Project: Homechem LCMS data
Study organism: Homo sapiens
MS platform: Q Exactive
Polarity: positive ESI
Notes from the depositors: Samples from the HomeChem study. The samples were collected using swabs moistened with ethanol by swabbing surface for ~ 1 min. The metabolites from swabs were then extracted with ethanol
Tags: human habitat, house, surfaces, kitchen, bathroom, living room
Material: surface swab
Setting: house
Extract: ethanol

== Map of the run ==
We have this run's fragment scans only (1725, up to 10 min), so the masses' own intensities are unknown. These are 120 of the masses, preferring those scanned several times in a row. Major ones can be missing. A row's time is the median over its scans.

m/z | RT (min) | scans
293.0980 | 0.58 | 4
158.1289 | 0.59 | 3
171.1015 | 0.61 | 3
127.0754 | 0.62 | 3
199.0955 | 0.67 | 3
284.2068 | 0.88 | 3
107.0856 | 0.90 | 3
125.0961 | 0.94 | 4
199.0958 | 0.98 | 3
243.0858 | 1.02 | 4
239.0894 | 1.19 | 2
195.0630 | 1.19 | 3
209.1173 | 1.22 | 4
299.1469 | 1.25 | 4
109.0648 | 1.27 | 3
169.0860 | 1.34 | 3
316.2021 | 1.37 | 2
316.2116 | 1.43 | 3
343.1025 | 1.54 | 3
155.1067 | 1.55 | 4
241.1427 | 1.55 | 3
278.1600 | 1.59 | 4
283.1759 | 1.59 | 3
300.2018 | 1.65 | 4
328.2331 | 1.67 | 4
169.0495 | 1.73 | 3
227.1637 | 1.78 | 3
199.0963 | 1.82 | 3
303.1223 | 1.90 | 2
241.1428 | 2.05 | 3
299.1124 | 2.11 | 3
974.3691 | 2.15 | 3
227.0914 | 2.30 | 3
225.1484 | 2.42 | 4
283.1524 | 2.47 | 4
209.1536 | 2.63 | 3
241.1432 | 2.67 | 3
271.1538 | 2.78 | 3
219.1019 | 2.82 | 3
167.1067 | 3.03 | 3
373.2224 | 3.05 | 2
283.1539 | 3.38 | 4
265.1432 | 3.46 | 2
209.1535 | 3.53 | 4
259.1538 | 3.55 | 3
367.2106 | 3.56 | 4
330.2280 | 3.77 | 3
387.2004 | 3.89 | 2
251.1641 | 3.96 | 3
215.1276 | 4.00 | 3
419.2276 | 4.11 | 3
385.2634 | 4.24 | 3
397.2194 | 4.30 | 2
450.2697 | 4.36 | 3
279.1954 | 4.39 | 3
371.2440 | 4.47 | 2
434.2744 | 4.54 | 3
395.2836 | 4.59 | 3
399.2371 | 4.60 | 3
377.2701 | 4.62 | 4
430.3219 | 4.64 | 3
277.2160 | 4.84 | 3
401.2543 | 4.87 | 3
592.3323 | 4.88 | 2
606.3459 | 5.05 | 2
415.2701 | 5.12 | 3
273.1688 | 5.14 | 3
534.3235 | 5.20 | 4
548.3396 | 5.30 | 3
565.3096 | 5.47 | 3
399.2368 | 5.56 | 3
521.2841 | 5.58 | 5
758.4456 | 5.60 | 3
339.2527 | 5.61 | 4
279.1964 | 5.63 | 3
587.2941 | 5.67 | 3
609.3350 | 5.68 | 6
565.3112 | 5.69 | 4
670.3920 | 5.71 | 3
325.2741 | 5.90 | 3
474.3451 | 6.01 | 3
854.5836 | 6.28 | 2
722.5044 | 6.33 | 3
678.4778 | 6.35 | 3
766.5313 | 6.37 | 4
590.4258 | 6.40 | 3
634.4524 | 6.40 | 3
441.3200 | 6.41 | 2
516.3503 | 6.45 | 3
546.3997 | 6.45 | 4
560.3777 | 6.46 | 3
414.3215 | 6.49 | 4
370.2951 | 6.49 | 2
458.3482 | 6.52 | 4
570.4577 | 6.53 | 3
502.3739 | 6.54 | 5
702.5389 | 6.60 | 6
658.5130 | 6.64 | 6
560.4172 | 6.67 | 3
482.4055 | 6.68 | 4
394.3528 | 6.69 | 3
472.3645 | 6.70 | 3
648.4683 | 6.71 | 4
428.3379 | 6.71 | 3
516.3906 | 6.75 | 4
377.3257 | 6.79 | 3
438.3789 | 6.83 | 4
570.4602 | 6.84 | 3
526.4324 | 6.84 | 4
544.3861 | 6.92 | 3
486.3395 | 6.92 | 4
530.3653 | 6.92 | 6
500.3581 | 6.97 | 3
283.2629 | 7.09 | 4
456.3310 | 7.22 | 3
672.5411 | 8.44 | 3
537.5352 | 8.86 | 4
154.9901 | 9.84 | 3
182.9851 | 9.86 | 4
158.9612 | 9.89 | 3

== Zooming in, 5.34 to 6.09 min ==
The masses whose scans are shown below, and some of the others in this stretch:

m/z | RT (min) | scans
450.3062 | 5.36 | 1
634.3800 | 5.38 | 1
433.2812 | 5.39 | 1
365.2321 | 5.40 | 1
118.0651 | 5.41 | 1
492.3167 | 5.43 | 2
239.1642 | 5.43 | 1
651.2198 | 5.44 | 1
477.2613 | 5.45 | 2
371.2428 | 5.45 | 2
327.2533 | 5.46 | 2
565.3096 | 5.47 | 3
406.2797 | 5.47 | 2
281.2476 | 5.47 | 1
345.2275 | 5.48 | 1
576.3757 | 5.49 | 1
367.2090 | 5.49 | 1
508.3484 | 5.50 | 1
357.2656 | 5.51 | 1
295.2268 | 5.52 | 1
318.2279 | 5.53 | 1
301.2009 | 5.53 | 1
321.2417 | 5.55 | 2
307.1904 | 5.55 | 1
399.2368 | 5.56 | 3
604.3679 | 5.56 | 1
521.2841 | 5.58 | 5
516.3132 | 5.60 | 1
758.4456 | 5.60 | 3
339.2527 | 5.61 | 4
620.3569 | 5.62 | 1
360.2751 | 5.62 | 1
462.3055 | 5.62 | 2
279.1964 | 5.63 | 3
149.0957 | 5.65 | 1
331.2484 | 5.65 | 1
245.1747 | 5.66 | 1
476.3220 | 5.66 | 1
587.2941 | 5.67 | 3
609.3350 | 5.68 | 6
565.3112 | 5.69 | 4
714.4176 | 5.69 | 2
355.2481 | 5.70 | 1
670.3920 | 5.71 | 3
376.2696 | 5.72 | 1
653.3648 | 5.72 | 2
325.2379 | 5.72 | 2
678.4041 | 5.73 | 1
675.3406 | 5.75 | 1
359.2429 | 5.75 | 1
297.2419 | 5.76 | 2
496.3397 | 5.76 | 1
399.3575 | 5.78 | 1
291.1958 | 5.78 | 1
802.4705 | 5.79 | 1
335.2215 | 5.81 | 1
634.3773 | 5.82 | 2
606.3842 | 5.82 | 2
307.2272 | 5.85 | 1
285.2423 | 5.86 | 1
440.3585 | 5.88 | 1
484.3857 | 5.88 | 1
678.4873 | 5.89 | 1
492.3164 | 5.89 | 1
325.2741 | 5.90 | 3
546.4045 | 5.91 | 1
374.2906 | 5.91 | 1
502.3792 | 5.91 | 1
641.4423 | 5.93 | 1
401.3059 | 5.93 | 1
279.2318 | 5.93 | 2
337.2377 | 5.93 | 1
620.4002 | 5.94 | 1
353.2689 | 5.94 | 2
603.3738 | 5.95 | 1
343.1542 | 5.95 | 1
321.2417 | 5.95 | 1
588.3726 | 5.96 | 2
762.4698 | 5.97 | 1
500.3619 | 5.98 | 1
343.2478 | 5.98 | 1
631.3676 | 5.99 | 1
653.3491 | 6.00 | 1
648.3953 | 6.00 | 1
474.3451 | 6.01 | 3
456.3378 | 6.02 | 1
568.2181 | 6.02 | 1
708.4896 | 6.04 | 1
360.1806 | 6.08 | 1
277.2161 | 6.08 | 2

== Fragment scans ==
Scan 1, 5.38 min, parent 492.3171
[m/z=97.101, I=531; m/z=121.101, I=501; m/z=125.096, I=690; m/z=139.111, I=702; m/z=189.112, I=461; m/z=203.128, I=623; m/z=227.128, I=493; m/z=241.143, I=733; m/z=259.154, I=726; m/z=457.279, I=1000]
Fragment formulas: 457.279 C24H41O8+, 259.154 C13H23O5+, 241.143 C13H21O4+, 139.111 C9H15O+. Ion C24H46NO9+, likely [M+NH4]+ of C24H42O9; structure open. (p = 1.00)

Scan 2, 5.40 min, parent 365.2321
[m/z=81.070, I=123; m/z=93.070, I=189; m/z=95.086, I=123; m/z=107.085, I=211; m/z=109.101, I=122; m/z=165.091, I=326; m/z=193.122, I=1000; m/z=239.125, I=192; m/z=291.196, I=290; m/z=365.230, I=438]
Composition C21H33O5+; not identified further. (p = 0.98)

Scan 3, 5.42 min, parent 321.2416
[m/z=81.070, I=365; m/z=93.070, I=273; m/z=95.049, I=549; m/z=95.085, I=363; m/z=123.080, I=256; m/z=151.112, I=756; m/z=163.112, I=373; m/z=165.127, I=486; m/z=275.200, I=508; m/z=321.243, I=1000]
Assigned ions: 275.200 C18H27O2+, 151.112 C10H15O+, 95.049 C6H7O+. Composition C20H33O3+; not identified further. (p = 1.00)

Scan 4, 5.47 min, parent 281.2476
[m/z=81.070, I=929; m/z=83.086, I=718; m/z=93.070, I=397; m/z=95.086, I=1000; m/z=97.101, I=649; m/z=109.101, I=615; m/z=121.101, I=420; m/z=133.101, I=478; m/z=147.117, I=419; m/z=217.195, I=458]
Assigned ions: 133.101 C10H13+, 109.101 C8H13+, 97.101 C7H13+, 95.086 C7H11+, 83.086 C6H11+, 81.070 C6H9+. Composition C18H33O2+; not identified further. (p = 1.00) Class: Fatty Acyls.

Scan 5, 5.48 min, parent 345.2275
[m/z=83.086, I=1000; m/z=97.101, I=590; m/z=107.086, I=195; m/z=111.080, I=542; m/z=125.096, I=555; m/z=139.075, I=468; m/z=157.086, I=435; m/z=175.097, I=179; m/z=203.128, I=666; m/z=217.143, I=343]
Ion C18H33O6+, likely [M+H]+ of C18H32O6; structure open. (p = 0.96) Class: Fatty Acyls.

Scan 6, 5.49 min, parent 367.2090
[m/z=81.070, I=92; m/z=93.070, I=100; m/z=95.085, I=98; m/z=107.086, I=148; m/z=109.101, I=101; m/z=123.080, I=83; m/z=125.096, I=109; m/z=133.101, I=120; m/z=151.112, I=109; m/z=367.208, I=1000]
Comes out with scan 5, and the two masses fit one molecule, C18H32O6, as [M+H]+ there and [M+Na]+ here. So this ion is probably C18H32NaO6+.

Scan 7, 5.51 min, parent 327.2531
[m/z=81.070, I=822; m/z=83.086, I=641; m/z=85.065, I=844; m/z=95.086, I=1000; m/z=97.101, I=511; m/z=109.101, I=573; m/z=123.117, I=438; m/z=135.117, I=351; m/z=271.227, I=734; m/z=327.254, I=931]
Fragment formulas: 95.086 C7H11+, 85.065 C5H9O+. Level 3: related to FA 18:2;O, with +CH2O (+30.0106 Da). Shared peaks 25, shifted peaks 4. Likely C19H34O4, observed as [M+H]+. The scaffold is a hypothesis.

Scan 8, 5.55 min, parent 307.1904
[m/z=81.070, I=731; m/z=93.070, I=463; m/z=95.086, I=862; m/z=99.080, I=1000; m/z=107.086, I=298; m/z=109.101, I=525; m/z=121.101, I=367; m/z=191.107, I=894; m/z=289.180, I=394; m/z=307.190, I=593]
Composition C18H27O4+; not identified further. (p = 1.00)

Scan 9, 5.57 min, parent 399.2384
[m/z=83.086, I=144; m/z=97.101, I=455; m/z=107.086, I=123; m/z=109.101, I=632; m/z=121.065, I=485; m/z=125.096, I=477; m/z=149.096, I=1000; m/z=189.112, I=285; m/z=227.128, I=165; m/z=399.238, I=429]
Composition C21H35O7+; not identified further. May be an in-source fragment. (p = 0.94)

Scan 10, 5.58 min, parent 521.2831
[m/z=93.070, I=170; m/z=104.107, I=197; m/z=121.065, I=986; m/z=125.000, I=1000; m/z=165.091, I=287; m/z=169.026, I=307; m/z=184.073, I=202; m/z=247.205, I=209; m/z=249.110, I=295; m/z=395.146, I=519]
By mass alone: 121.065 C8H9O+, 104.107 C5H14NO+, 93.070 C7H9+. Ranked ion formulas (unconfirmed): C25H42N2NaO8+ 0.18.

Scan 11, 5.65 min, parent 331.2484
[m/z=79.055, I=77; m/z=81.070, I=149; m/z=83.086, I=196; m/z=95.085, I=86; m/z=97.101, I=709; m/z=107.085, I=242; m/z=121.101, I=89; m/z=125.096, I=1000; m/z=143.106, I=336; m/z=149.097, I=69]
Assigned product ions: 143.106 C8H15O2+, 97.101 C7H13+. Ion C18H35O5+, likely [M+H]+ of C18H34O5; structure open. (p = 0.97). Class: Fatty Acyls.
Possible structures for C18H34O5 [M+H]+ (probability): CCOC(=O)CCCCCCCOC(=O)CCCCCCCO (in silico), p=9%; O=C(O)CCCCCCCCCOC(=O)CCCCCCCO (in silico), p=3%; something else, p=88%

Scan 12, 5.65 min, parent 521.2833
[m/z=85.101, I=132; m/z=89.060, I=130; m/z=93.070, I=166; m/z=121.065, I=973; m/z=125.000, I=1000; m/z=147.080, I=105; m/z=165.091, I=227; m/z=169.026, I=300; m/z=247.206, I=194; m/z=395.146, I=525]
By mass alone: 121.065 C8H9O+, 93.070 C7H9+, 89.060 C4H9O2+, 85.101 C6H13+. Ranked ion formulas (unconfirmed): C25H42N2NaO8+ 0.21.

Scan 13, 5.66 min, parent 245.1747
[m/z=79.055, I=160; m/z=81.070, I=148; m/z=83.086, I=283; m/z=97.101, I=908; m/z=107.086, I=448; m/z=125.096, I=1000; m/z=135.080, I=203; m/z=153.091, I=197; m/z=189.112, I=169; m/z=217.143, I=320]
[M+H]+ of C13H24O4. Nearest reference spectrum Diethyl azelate, CCOC(=O)CCCCCCCC(=O)OCC; the fit is partial, so an isomer is as likely. Compound class: Fatty Acyls.

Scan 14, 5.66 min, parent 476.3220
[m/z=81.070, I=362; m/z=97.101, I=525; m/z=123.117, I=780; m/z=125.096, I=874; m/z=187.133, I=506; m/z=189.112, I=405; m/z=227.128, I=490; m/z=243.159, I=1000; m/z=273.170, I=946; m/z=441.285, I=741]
Ion C24H46NO8+, likely [M+NH4]+ of C24H42O8; structure open. (p = 1.00)

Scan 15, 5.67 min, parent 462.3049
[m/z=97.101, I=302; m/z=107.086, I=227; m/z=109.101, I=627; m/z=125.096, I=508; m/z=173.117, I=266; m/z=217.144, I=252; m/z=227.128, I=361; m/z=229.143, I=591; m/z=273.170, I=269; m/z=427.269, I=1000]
Ion C23H44NO8+, likely [M+NH4]+ of C23H40O8; structure open. (p = 0.80)

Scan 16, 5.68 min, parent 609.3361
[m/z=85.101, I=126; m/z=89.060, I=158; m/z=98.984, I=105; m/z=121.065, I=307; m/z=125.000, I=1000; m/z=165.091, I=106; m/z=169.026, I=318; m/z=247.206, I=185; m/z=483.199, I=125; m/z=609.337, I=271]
By mass alone: 121.065 C8H9O+, 89.060 C4H9O2+, 85.101 C6H13+.

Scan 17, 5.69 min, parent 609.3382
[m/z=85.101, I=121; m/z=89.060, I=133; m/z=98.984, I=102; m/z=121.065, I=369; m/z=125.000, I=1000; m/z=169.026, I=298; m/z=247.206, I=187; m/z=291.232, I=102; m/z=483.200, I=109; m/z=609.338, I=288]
By mass alone: 121.065 C8H9O+, 89.060 C4H9O2+, 85.101 C6H13+. Ranked ion formulas (unconfirmed): C34H50NaO8+ 0.14.

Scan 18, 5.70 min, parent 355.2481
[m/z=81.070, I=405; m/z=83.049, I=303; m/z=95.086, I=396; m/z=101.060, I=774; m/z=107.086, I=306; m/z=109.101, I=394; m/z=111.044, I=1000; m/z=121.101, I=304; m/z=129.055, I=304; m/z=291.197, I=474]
Composition C20H35O5+; not identified further. (p = 1.00)

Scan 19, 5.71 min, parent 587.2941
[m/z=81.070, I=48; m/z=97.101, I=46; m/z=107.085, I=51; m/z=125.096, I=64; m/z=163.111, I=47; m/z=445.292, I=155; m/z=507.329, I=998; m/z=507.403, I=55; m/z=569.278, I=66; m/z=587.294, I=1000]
Precursor loses HPO3 to 507.329. By mass alone: 107.085 C8H11+.

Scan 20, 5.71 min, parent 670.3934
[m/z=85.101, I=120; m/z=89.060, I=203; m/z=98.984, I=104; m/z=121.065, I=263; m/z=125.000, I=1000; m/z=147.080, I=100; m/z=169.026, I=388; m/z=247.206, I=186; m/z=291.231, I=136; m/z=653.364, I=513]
Best ion formula, uncertain: C31H61NO12P+. Another ion of the same compound would help confirm this. (p = 0.75)

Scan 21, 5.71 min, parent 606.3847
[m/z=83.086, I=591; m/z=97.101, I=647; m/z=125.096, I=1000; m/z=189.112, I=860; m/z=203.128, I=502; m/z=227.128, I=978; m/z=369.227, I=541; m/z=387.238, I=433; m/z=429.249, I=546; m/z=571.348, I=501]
Ion C30H56NO11+, likely [M+NH4]+ of C30H52O11; structure open. (p = 0.98)

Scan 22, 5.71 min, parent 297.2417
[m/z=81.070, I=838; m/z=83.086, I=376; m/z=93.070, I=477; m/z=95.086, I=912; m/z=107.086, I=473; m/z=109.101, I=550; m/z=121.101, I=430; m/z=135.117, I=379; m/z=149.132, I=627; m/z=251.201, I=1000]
Fragment formulas: 251.201 C16H27O2+, 95.086 C7H11+, 81.070 C6H9+. Composition C18H33O3+; not identified further. (p = 1.00) Class: Fatty Acyls.

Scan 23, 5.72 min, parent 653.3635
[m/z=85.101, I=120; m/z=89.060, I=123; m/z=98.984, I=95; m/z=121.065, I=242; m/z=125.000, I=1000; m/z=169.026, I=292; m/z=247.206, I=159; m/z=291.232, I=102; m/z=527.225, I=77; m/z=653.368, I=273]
Tentatively CCCCCCCCCc1ccc(OCCOCCOCCOCCOCCOCCOCCOCCOP(=O)(O)O)cc1 or a related isomer (C31H57O12P, [M+H]+). (p = 0.51).
Possible structures for C31H57O12P [M+H]+ (probability): CCCCCCCCCc1ccc(OCCOCCOCCOCCOCCOCCOCCOCCOP(=O)(O)O)cc1, p=34%; CCCCCCCCCc1ccccc1OCCOCCOCCOCCOCCOCCOCCOCCOP(=O)(O)O, p=10%; something else, p=56%

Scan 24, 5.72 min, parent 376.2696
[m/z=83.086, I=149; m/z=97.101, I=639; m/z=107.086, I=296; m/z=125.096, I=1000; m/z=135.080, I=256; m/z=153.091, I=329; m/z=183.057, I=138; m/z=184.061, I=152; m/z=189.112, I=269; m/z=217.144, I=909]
Fragment formulas: 217.144 C11H21O4+, 97.101 C7H13+. Ion C19H38NO6+, likely [M+NH4]+ of C19H34O6; structure open. (p = 0.97).
Possible structures for C19H34O6 [M+NH4]+ (probability): CCOC(=O)CCCCCCCC(=O)OCCCCCCCC(=O)O (in silico), p=17%; CCOC(=O)CCCCCCCOC(=O)CCCCCCCC(=O)O (in silico), p=3%; something else, p=80%

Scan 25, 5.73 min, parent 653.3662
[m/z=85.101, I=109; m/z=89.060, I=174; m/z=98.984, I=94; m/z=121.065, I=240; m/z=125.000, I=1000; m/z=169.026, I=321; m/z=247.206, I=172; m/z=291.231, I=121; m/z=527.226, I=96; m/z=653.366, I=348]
Tentatively CCCCCCCCCc1ccc(OCCOCCOCCOCCOCCOCCOCCOCCOP(=O)(O)O)cc1 or a related isomer (C31H57O12P, [M+H]+). (p = 0.51).
Possible structures for C31H57O12P [M+H]+ (probability): CCCCCCCCCc1ccc(OCCOCCOCCOCCOCCOCCOCCOCCOP(=O)(O)O)cc1, p=34%; CCCCCCCCCc1ccccc1OCCOCCOCCOCCOCCOCCOCCOCCOP(=O)(O)O, p=10%; something else, p=56%

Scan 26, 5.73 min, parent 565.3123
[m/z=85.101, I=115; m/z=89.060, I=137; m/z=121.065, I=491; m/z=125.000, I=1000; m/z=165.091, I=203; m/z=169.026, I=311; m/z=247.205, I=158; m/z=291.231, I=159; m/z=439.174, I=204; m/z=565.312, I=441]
Best ion formula, uncertain: C27H50O10P+. (p = 0.54).
Possible structures for C27H49O10P [M+H]+ (probability): CCCCCCCCCc1ccccc1OCCOCCOCCOCCOCCOCCOP(=O)(O)O, p=10%; CCCCCCCCCc1ccc(OCCOCCOCCOCCOCCOCCOP(=O)(O)O)cc1, p=5%; something else, p=85%

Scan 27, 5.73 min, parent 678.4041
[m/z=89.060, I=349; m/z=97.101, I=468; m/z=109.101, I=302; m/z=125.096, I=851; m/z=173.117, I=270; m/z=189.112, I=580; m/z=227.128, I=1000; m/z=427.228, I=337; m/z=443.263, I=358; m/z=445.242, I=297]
Ion C33H60NO13+, likely [M+NH4]+ of C33H56O13; structure open. (p = 0.96)

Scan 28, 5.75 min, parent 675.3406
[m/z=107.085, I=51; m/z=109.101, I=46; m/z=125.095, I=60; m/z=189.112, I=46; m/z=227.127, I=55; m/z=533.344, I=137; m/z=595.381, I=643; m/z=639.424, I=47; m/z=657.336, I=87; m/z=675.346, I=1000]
By mass alone: 109.101 C8H13+, 107.085 C8H11+.

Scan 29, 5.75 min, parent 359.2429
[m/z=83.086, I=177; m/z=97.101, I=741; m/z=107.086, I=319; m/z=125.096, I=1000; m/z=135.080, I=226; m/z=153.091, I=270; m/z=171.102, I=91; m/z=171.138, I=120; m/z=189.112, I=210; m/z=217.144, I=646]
Comes out with scan 24, and the two masses fit one molecule, C19H34O6, as [M+NH4]+ there and [M+H]+ here. So this ion is probably C19H35O6+.
Possible structures for C19H34O6 [M+H]+ (probability): CCOC(=O)CCCCCCCC(=O)OCCCCCCCC(=O)O (in silico), p=15%; CCOC(=O)CCCCCCCOC(=O)CCCCCCCC(=O)O (in silico), p=4%; something else, p=81%

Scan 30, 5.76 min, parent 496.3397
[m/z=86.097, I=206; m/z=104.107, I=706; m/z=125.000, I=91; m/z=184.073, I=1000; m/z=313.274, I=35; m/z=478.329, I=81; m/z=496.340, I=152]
Assigned product ions: 184.073 C5H15NO4P+, 104.107 C5H14NO+, 86.097 C5H12N+. Level 3: LPC 16:0 | C24H50NO7P | [M+H]+. Branching and the place of the chain on the backbone are not determined.

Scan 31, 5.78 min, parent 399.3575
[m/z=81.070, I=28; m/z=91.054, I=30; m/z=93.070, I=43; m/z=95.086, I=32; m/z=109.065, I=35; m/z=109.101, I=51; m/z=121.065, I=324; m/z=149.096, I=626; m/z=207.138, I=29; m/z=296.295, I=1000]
Fragment formulas: 296.295 C19H38NO+, 121.065 C8H9O+, 109.101 C8H13+. Tentatively pendecamaine, CCCCCCCCCCCCCCCC(=O)NCCC[N+](C)(C)CC(=O)[O-] or a related isomer (C23H46N2O3, [M+H]+). (p = 0.65) Class: Carboxylic acids and derivatives.

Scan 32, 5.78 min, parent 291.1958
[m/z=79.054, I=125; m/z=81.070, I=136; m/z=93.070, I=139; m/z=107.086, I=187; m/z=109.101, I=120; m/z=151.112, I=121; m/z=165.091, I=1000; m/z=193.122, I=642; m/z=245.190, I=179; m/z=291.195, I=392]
Composition C18H27O3+; not identified further. (p = 1.00)

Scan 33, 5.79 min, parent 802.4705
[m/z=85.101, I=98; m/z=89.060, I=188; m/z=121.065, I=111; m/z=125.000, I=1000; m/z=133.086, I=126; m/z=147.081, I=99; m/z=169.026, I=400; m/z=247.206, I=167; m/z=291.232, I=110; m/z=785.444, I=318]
Precursor loses NH3 to 785.444. By mass alone: 133.086 C6H13O3+, 121.065 C8H9O+, 89.060 C4H9O2+, 85.101 C6H13+.

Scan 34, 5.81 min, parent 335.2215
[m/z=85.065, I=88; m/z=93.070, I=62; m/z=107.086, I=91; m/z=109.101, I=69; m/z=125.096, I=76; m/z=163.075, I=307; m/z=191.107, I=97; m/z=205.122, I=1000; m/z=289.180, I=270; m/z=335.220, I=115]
Assigned product ions: 205.122 C13H17O2+, 163.075 C10H11O2+. Composition C20H31O4+; not identified further. (p = 1.00)

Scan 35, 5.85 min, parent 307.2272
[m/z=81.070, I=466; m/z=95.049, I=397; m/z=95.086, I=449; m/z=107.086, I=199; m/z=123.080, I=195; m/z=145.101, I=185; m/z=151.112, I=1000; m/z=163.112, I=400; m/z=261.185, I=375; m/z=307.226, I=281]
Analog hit: FA 18:3;O2 | [M+H-H2O]+ | delta +14.0157 | +CH2. 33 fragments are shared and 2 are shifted. That gives C19H31O3+. Treat the relationship as a lead only.

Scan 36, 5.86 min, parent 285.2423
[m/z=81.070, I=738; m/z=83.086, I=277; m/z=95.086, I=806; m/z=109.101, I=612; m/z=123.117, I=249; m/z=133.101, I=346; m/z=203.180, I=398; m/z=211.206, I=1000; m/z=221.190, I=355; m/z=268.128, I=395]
Ion C17H33O3+, likely [M+H]+ of C17H32O3; structure open. (p = 0.74)

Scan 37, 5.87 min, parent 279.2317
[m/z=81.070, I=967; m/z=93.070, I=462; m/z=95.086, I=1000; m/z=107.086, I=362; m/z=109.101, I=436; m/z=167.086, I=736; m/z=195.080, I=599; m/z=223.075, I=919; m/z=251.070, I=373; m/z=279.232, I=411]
Composition C18H31O2+; not identified further. (p = 1.00)

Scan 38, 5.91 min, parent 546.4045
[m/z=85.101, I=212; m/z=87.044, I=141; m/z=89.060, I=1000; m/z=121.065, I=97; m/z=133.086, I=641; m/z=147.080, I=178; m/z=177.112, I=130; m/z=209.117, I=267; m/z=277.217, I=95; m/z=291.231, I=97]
By mass alone: 133.086 C6H13O3+, 121.065 C8H9O+, 89.060 C4H9O2+, 87.044 C4H7O2+, 85.101 C6H13+.

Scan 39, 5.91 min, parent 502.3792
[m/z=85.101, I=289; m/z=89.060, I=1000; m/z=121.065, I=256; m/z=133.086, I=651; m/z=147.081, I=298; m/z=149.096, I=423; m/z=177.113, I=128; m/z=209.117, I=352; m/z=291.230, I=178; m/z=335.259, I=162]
By mass alone: 133.086 C6H13O3+, 121.065 C8H9O+, 89.060 C4H9O2+, 85.101 C6H13+.

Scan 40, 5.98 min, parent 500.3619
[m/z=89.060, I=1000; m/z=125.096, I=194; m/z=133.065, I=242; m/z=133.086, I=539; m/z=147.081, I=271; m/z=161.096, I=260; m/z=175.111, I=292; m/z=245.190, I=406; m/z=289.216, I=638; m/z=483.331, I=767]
By mass alone: 133.086 C6H13O3+, 89.060 C4H9O2+.

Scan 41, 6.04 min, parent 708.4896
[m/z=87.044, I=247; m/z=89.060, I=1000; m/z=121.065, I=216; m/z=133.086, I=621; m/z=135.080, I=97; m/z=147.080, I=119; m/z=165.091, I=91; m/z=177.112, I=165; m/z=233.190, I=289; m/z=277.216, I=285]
[M+NH4]+ of C36H66O12; best candidate, uncertain: Octoxynol-11, CC(C)(C)CC(C)(C)c1ccc(OCCOCCOCCOCCOCCOCCOCCOCCOCCOCCOCCO)cc1. (p = 0.57).
Possible structures for C36H66O12 [M+NH4]+ (probability): Octoxynol-11, CC(C)(C)CC(C)(C)c1ccc(OCCOCCOCCOCCOCCOCCOCCOCCOCCOCCOCCO)cc1, p=57%; CCCCCCCCc1ccc(OCCOCCOCCOCCOCCOCCOCCOCCOCCOCCOCCO)cc1, p=8%; something else, p=35%

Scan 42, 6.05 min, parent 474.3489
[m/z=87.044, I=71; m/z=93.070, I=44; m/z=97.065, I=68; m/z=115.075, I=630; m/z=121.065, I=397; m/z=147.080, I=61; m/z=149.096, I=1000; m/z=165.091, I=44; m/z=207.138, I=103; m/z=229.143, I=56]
By mass alone: 121.065 C8H9O+, 115.075 C6H11O2+, 97.065 C6H9O+, 87.044 C4H7O2+. Ranked ion formulas (unconfirmed): C29H49NO2P+ 0.39.

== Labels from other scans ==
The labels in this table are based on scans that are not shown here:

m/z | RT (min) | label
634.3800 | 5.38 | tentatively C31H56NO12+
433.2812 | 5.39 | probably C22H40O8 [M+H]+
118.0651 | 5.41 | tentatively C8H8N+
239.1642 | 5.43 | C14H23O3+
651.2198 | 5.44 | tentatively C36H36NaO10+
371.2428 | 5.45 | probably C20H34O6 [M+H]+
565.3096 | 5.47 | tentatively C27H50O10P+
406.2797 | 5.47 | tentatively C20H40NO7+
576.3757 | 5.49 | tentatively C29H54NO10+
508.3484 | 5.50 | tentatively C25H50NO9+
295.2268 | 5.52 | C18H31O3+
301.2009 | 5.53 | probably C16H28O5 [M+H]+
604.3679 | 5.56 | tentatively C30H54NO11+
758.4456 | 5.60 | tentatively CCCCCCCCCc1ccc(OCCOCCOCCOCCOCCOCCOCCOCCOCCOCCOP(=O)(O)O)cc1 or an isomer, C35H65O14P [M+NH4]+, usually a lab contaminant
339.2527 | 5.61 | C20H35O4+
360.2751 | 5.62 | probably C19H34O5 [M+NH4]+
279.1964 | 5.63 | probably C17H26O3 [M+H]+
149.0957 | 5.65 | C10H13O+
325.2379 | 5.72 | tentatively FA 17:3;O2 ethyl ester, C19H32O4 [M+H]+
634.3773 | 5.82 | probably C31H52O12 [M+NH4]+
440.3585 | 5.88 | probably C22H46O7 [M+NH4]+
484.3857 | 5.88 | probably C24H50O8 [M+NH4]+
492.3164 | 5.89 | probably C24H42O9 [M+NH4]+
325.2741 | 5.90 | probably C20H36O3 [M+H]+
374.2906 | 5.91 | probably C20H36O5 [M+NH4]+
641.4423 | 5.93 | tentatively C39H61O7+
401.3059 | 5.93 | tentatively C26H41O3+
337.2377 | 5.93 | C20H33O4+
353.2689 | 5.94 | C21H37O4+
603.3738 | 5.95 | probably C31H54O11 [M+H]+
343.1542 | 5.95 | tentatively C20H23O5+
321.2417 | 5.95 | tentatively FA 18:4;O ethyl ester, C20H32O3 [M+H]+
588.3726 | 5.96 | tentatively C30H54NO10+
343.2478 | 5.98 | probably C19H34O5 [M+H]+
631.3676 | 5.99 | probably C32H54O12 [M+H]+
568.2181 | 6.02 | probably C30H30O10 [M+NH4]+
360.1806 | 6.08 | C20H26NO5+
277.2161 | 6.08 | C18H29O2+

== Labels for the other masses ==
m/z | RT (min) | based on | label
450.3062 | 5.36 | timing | probably [M+NH4]+ of the molecule that gives 433.2812 (C22H40O8)
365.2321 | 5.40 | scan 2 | C21H33O5+
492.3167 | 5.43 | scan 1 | probably C24H42O9 [M+NH4]+
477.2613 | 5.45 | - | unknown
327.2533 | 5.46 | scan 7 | probably C19H34O4 [M+H]+
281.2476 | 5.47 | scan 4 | C18H33O2+
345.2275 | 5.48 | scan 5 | probably C18H32O6 [M+H]+
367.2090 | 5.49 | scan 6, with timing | probably [M+Na]+ of the molecule that gives 345.2275 (C18H32O6)
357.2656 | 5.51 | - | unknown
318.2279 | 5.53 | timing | probably [M+NH4]+ of the molecule that gives 301.2009 (C16H28O5)
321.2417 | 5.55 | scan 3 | C20H33O3+
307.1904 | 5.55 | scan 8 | C18H27O4+
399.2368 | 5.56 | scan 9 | C21H35O7+
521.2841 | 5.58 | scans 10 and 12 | unknown
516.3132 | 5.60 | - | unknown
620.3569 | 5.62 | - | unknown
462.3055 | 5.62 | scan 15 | probably C23H40O8 [M+NH4]+
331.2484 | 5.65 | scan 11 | probably C18H34O5 [M+H]+
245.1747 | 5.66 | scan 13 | tentatively Diethyl azelate or an isomer, C13H24O4 [M+H]+, usually a lab contaminant
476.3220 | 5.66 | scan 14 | probably C24H42O8 [M+NH4]+
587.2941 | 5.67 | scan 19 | unknown
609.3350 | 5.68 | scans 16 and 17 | unknown
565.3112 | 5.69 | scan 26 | tentatively C27H50O10P+
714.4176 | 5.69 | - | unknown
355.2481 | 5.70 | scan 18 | C20H35O5+
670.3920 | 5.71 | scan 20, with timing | probably [M+NH4]+ of the molecule that gives 653.3648 (C31H57O12P), usually a lab contaminant
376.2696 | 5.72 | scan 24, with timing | probably [M+NH4]+ of the molecule that gives 359.2429 (C19H34O6)
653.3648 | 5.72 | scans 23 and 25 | tentatively CCCCCCCCCc1ccc(OCCOCCOCCOCCOCCOCCOCCOCCOP(=O)(O)O)cc1 or an isomer, C31H57O12P [M+H]+, usually a lab contaminant
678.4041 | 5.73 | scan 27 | probably C33H56O13 [M+NH4]+
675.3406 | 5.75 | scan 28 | unknown
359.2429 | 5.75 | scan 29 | probably C19H34O6 [M+H]+
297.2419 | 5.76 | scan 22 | C18H33O3+
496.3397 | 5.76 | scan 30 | LPC 16:0, C24H50NO7P [M+H]+
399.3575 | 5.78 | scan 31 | tentatively pendecamaine or an isomer, C23H46N2O3 [M+H]+, usually a lab contaminant
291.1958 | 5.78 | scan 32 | C18H27O3+
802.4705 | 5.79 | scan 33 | unknown
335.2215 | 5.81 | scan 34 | C20H31O4+
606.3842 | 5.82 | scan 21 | probably C30H52O11 [M+NH4]+
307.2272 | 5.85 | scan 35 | C19H31O3+
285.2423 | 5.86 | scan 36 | probably C17H32O3 [M+H]+
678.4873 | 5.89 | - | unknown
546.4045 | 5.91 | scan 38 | unknown
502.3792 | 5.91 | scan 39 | unknown
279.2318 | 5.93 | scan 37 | C18H31O2+
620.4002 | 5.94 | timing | probably [M+NH4]+ of the molecule that gives 603.3738 (C31H54O11)
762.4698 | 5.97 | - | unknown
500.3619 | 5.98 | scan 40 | unknown
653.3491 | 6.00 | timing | probably [M+Na]+ of the molecule that gives 631.3676 (C32H54O12)
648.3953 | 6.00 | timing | probably [M+NH4]+ of the molecule that gives 631.3676 (C32H54O12)
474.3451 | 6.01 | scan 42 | unknown
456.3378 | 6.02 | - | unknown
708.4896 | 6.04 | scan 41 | tentatively Octoxynol-11, C36H66O12 [M+NH4]+, usually a lab contaminant

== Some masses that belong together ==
- At 5.39 min, 2 masses probably come from one molecule, C22H40O8: 433.2812 [M+H]+ and 450.3062 [M+NH4]+.
- At 5.48 min, 2 masses probably come from one molecule, C18H32O6: 345.2275 [M+H]+ and 367.2090 [M+Na]+.
- At 5.53 min, 2 masses probably come from one molecule, C16H28O5: 301.2009 [M+H]+ and 318.2279 [M+NH4]+.
- At 5.72 min, 2 masses probably come from one molecule, tentatively CCCCCCCCCc1ccc(OCCOCCOCCOCCOCCOCCOCCOCCOP(=O)(O)O)cc1 or an isomer (C31H57O12P), usually a lab contaminant: 653.3648 [M+H]+ and 670.3920 [M+NH4]+.
- At 5.75 min, 2 masses probably come from one molecule, C19H34O6: 359.2429 [M+H]+ and 376.2696 [M+NH4]+.
- At 5.95 min, 2 masses probably come from one molecule, C31H54O11: 603.3738 [M+H]+ and 620.4002 [M+NH4]+.
- At 5.99 min, 3 masses probably come from one molecule, C32H54O12: 631.3676 [M+H]+, 653.3491 [M+Na]+ and 648.3953 [M+NH4]+.